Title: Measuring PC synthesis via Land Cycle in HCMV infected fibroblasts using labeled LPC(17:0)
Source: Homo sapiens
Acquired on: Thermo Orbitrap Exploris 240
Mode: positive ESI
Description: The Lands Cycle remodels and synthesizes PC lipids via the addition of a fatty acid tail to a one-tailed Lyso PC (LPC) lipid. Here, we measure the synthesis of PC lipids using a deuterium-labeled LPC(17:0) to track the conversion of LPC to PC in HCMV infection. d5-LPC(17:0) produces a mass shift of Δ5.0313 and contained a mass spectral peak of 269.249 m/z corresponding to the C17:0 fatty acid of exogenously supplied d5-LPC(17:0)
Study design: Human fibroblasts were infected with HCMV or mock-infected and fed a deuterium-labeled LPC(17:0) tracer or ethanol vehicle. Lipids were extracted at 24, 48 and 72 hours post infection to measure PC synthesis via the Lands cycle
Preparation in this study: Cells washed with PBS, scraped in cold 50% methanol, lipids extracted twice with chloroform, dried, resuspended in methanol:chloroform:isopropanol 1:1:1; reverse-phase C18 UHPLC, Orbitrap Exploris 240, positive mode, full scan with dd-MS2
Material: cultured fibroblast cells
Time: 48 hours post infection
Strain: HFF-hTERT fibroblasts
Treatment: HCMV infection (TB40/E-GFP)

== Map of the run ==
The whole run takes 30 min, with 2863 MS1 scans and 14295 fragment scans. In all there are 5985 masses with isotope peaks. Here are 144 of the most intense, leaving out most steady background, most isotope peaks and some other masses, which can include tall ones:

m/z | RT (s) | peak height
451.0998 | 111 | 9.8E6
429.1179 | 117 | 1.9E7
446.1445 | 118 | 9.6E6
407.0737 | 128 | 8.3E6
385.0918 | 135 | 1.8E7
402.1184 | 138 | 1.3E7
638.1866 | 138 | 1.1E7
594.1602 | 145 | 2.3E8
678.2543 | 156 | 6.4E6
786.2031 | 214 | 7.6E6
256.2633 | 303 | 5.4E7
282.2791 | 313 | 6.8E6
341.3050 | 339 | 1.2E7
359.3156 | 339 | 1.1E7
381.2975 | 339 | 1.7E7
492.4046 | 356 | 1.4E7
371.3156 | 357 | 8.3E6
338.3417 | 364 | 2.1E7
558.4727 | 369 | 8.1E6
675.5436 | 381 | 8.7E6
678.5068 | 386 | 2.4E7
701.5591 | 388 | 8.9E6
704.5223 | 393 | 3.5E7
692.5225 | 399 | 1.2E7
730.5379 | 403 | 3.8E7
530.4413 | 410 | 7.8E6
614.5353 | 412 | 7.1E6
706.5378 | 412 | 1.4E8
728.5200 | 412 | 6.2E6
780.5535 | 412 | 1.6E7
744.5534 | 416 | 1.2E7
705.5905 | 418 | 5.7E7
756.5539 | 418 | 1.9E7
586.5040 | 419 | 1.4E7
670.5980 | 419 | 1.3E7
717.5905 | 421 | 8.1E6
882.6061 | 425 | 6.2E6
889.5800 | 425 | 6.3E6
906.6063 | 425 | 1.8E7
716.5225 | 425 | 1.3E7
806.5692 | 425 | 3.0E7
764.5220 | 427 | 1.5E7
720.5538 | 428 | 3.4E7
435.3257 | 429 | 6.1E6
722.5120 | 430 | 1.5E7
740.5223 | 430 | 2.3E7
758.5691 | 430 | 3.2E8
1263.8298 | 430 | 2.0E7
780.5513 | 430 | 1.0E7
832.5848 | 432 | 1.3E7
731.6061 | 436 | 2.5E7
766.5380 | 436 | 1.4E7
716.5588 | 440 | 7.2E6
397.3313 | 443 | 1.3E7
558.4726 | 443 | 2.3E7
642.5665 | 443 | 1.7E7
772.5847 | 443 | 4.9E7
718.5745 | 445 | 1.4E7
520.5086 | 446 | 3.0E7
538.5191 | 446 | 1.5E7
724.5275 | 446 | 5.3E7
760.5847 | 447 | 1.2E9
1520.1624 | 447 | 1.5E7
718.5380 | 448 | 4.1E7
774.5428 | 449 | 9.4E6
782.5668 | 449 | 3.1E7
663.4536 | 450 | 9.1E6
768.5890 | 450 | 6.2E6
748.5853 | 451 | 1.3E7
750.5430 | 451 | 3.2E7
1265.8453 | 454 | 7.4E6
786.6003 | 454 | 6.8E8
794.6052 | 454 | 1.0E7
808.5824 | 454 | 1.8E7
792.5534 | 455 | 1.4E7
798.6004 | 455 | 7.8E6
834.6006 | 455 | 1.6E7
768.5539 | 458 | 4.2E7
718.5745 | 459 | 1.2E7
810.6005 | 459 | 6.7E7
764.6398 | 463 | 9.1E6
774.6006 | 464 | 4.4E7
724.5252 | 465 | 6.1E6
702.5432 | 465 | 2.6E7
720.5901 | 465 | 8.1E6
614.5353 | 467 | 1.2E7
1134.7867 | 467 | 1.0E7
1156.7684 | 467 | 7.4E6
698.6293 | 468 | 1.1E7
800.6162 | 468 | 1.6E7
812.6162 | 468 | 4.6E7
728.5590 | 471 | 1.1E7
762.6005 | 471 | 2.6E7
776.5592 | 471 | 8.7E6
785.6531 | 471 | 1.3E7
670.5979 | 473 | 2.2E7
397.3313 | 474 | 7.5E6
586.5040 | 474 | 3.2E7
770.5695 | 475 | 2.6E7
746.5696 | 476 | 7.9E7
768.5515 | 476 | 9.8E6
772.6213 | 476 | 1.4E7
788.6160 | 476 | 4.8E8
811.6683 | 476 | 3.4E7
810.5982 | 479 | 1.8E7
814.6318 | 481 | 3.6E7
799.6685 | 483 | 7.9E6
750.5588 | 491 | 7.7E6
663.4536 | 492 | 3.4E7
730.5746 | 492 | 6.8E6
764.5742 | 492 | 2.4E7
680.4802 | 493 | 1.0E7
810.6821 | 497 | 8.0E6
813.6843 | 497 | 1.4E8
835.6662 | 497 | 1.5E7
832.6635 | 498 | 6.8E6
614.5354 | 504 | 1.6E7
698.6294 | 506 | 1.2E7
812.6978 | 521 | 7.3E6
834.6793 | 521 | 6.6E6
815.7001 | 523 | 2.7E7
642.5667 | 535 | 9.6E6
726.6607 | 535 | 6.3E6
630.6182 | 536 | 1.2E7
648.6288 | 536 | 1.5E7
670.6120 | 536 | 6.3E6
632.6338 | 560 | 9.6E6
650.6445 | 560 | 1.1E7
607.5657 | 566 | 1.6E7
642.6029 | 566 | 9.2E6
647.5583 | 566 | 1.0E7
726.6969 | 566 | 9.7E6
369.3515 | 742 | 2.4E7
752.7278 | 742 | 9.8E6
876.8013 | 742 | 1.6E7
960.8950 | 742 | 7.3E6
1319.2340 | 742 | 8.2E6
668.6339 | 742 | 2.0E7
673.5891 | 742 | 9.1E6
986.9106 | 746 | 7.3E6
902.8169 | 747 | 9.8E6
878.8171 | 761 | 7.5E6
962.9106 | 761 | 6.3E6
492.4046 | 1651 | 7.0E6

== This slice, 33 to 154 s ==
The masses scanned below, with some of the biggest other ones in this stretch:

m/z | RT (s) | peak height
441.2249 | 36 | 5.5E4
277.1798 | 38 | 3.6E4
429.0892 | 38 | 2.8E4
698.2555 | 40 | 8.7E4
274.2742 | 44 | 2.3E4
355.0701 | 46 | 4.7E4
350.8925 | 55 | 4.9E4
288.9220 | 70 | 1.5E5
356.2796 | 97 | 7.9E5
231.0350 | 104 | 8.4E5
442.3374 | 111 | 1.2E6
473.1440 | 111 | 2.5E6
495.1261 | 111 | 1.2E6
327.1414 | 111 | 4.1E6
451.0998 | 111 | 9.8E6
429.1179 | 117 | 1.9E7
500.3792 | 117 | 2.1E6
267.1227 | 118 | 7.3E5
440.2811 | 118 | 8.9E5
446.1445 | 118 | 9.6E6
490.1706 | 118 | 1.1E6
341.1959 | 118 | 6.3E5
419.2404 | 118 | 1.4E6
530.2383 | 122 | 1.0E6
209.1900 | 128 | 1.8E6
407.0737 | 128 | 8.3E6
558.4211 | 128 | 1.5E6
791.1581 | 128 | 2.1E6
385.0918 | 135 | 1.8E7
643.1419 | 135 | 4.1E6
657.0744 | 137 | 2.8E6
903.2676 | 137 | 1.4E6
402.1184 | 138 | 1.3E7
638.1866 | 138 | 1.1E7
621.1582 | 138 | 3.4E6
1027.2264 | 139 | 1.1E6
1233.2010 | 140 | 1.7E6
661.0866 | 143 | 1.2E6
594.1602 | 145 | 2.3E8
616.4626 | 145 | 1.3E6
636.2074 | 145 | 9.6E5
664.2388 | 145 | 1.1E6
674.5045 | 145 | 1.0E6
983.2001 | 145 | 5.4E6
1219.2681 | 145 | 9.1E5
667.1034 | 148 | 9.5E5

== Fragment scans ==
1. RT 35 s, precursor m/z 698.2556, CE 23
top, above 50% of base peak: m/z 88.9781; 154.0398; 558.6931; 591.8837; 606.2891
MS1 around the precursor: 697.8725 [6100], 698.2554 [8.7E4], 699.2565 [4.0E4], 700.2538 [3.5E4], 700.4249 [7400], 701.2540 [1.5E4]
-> Reads as siloxane background ion. This scan alone may not settle the call.

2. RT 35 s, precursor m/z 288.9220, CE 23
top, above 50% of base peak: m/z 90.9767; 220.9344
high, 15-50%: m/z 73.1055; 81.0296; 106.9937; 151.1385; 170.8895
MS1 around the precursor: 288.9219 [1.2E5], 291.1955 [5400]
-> Reads as inorganic or metal-containing ion.

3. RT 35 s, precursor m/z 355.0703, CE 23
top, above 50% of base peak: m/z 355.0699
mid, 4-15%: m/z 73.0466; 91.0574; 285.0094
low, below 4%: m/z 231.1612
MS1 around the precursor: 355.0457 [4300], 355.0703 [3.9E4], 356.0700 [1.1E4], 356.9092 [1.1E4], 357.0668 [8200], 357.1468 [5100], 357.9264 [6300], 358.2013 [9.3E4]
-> Reads as siloxane background ion.

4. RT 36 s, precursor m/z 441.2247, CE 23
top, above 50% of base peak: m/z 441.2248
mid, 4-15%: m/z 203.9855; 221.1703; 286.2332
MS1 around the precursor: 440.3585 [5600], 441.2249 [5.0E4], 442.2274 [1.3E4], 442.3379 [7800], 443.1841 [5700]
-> Tentative composition C24H34NaO6+. Another ion of the same compound would help confirm this.

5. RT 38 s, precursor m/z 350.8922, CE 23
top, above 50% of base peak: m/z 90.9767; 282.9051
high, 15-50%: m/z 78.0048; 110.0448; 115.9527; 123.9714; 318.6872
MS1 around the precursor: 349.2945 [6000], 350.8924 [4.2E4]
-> Reads as inorganic or metal-containing ion.

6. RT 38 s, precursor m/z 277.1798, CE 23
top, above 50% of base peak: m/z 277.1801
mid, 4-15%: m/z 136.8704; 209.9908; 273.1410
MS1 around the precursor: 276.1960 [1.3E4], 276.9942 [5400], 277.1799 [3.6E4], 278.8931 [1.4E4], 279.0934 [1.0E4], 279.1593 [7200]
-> Tentative composition C17H25O3+.

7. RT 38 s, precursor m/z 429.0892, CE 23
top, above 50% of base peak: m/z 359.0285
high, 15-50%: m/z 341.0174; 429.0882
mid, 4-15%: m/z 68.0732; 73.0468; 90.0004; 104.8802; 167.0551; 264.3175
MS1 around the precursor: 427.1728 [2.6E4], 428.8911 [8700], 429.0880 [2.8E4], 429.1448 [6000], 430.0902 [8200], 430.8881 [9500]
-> Reads as siloxane background ion.

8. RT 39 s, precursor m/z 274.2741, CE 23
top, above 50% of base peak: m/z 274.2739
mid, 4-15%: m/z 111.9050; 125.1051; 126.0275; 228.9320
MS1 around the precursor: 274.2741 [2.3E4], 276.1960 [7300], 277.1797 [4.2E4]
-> Tentative composition C16H36NO2+.

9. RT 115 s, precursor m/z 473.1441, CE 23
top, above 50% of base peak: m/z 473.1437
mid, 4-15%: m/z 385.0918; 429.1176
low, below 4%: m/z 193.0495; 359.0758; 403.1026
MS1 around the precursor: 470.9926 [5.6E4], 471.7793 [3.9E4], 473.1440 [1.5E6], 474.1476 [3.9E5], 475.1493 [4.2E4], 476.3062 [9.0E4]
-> Tentatively O=C1OCCOCCOC(=O)c2cccc(c2)C(=O)OCCOCCOC(=O)c2cccc1c2 or a related isomer (C24H24O10, [M+H]+).
Peak formulas, by exact mass:
  473.1437 C24H25O10+ (precursor)
  429.1176 C22H21O9+ (loss of C2H4O)
  403.1026 C20H19O9+ (loss of C4H6O)
  385.0918 C20H17O8+ (loss of C4H8O2)
  359.0758 C18H15O8+ (loss of C6H10O2)
  193.0495 C10H9O4+

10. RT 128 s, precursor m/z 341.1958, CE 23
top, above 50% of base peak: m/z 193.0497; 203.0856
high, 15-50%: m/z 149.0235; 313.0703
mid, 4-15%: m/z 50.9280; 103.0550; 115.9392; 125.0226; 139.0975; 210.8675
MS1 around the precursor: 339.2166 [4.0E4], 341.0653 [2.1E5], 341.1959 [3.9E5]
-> Tentative composition C18H29O6+. This scan alone may not settle the call.

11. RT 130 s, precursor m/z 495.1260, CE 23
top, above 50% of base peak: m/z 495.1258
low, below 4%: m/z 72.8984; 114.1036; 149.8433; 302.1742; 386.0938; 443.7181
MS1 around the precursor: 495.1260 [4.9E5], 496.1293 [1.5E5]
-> This mass peaks at the same time as that of scan 9, and the two masses fit one molecule, C24H24O10, as [M+H]+ there and [M+Na]+ here. The ion is then C24H24NaO10+.

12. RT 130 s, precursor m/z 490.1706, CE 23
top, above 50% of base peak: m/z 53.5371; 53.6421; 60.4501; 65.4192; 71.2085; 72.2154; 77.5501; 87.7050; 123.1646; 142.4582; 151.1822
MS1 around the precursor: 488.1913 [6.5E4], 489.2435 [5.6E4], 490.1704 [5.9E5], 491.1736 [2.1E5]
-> Tentative composition C24H28NO10+. Another ion of the same compound would help confirm this. Much of the strong signal is not assigned to this ion.

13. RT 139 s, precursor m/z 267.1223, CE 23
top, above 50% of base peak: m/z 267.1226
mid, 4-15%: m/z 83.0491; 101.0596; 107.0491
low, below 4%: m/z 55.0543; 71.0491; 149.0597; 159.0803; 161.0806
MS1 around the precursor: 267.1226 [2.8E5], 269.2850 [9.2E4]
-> Ion formula C14H19O5+; adduct and structure open.
Peak formulas, by exact mass:
  267.1226 C14H19O5+ (precursor)
  161.0806 C7H13O4+ (loss of C7H6O)
  159.0803 C11H11O+ (loss of C3H8O4)
  149.0597 C9H9O2+ (loss of C5H10O3)
  107.0491 C7H7O+ (loss of C7H12O4)
  101.0596 C5H9O2+ (loss of C9H10O3)
  83.0491 C5H7O+ (loss of C9H12O4)
  71.0491 C4H7O+ (loss of C10H12O4)
  55.0543 C4H7+

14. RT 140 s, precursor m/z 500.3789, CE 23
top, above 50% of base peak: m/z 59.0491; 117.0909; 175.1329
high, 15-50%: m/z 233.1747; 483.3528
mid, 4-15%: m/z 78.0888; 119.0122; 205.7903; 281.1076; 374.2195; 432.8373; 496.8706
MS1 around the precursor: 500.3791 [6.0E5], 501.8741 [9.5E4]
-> C24H50O9, seen as [M+NH4]+; assigned to PPG (8), CC(O)COC(C)COC(C)COC(C)COC(C)COC(C)COC(C)COC(C)CO.
Structure candidates for C24H50O9 [M+NH4]+, most likely first:
  PPG (8), CC(O)COC(C)COC(C)COC(C)COC(C)COC(C)COC(C)COC(C)CO 0.92
  other 0.08
Peak formulas, by exact mass:
  483.3528 C24H51O9+ (loss of NH3)
  233.1747 C12H25O4+
  175.1329 C9H19O3+
  117.0909 C6H13O2+
  59.0491 C3H7O+

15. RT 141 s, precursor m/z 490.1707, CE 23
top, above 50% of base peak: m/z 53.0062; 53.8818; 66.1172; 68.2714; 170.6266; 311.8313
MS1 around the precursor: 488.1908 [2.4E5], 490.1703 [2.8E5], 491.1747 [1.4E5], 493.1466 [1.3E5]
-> Tentative composition C24H28NO10+. Another ion of the same compound would help confirm this. Much of the strong signal is not assigned to this ion.

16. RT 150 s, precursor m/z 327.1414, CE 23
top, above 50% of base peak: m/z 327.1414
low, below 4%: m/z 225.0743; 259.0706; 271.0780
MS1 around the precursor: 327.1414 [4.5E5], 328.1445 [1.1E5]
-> Tentative composition C14H24NaO7+.
Structure candidates for C14H24O7 [M+Na]+, most likely first:
  5-butoxy-3-butoxycarbonyl-3-hydroxy-5-oxopentanoic acid, CCCCOC(=O)CC(O)(CC(=O)O)C(=O)OCCCC 0.28
  1,3-Dibutyl citrate, CCCCOC(=O)CC(O)(CC(=O)OCCCC)C(=O)O 0.05
  other 0.67
Peak formulas, by exact mass:
  327.1414 C14H24NaO7+ (precursor)
  271.0780 C10H16NaO7+ (loss of C4H8)

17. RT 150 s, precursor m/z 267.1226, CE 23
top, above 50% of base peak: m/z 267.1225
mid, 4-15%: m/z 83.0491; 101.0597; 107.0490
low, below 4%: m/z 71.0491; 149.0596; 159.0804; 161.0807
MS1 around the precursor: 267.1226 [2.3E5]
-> Ion formula C14H19O5+; adduct and structure open.
Peak formulas, by exact mass:
  267.1225 C14H19O5+ (precursor)
  161.0807 C7H13O4+ (loss of C7H6O)
  159.0804 C11H11O+ (loss of C3H8O4)
  149.0596 C9H9O2+ (loss of C5H10O3)
  107.0490 C7H7O+ (loss of C7H12O4)
  101.0597 C5H9O2+ (loss of C9H10O3)
  83.0491 C5H7O+ (loss of C9H12O4)
  71.0491 C4H7O+ (loss of C10H12O4)

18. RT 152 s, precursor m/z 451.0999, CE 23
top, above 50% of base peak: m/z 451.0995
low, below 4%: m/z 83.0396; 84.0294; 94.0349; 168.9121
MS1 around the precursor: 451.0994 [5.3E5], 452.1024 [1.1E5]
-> Tentative composition C22H20NaO9+. Another ion of the same compound would help confirm this.

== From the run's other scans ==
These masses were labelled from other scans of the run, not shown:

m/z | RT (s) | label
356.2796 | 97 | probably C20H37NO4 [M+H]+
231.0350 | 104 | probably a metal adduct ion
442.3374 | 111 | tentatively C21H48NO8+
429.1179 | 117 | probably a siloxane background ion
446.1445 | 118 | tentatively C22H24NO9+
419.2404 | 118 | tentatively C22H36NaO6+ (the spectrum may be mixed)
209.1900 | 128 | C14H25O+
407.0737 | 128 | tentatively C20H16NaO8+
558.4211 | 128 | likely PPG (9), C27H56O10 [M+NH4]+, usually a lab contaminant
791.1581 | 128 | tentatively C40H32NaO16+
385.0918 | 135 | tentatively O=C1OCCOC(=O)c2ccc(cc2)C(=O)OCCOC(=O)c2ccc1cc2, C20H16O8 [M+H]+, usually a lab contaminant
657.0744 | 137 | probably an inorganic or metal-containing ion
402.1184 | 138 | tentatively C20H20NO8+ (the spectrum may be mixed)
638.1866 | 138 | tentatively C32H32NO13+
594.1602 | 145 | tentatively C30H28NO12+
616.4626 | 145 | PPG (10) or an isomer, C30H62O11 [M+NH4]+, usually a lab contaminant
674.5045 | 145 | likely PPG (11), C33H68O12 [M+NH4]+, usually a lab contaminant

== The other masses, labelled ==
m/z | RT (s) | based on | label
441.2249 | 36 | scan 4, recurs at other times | tentatively C24H34NaO6+ (perhaps background, or a peak's tail)
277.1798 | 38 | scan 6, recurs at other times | tentatively C17H25O3+ (perhaps background, or a peak's tail)
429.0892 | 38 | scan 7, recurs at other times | probably a siloxane background ion (perhaps background, or a peak's tail)
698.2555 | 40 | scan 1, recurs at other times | probably a siloxane background ion (perhaps background, or a peak's tail)
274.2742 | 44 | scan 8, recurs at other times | tentatively C16H36NO2+ (perhaps background, or a peak's tail)
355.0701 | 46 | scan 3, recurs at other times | probably a siloxane background ion (perhaps background, or a peak's tail)
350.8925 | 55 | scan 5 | probably an inorganic or metal-containing ion
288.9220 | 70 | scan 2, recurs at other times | probably an inorganic or metal-containing ion (perhaps background, or a peak's tail)
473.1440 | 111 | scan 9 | tentatively O=C1OCCOCCOC(=O)c2cccc(c2)C(=O)OCCOCCOC(=O)c2cccc1c2 or an isomer, C24H24O10 [M+H]+, usually a lab contaminant
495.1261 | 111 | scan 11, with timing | probably [M+Na]+ of the molecule that gives 473.1440 (C24H24O10), usually a lab contaminant
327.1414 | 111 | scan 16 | tentatively C14H24NaO7+
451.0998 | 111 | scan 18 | tentatively C22H20NaO9+
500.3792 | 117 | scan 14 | PPG (8), C24H50O9 [M+NH4]+, usually a lab contaminant
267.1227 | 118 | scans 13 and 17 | C14H19O5+
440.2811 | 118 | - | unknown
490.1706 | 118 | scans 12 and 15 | tentatively C24H28NO10+ (the spectrum may be mixed)
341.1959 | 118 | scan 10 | tentatively C18H29O6+
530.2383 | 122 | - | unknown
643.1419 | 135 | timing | probably [M+Na]+ of the molecule that gives 638.1866 (tentatively C32H28O13)
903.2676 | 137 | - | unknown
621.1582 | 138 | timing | probably [M+H]+ of the molecule that gives 638.1866 (tentatively C32H28O13)
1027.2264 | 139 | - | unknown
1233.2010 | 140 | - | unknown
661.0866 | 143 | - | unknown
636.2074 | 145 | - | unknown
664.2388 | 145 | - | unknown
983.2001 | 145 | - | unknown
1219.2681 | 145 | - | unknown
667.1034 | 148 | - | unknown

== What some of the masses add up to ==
- At 111 s, 2 masses probably come from one molecule, tentatively O=C1OCCOCCOC(=O)c2cccc(c2)C(=O)OCCOCCOC(=O)c2cccc1c2 or an isomer (C24H24O10), usually a lab contaminant: 473.1440 [M+H]+ and 495.1261 [M+Na]+.
- At 138 s, 3 masses probably come from one molecule, C32H28O13: 638.1866 [M+NH4]+, 621.1582 [M+H]+ and 643.1419 [M+Na]+.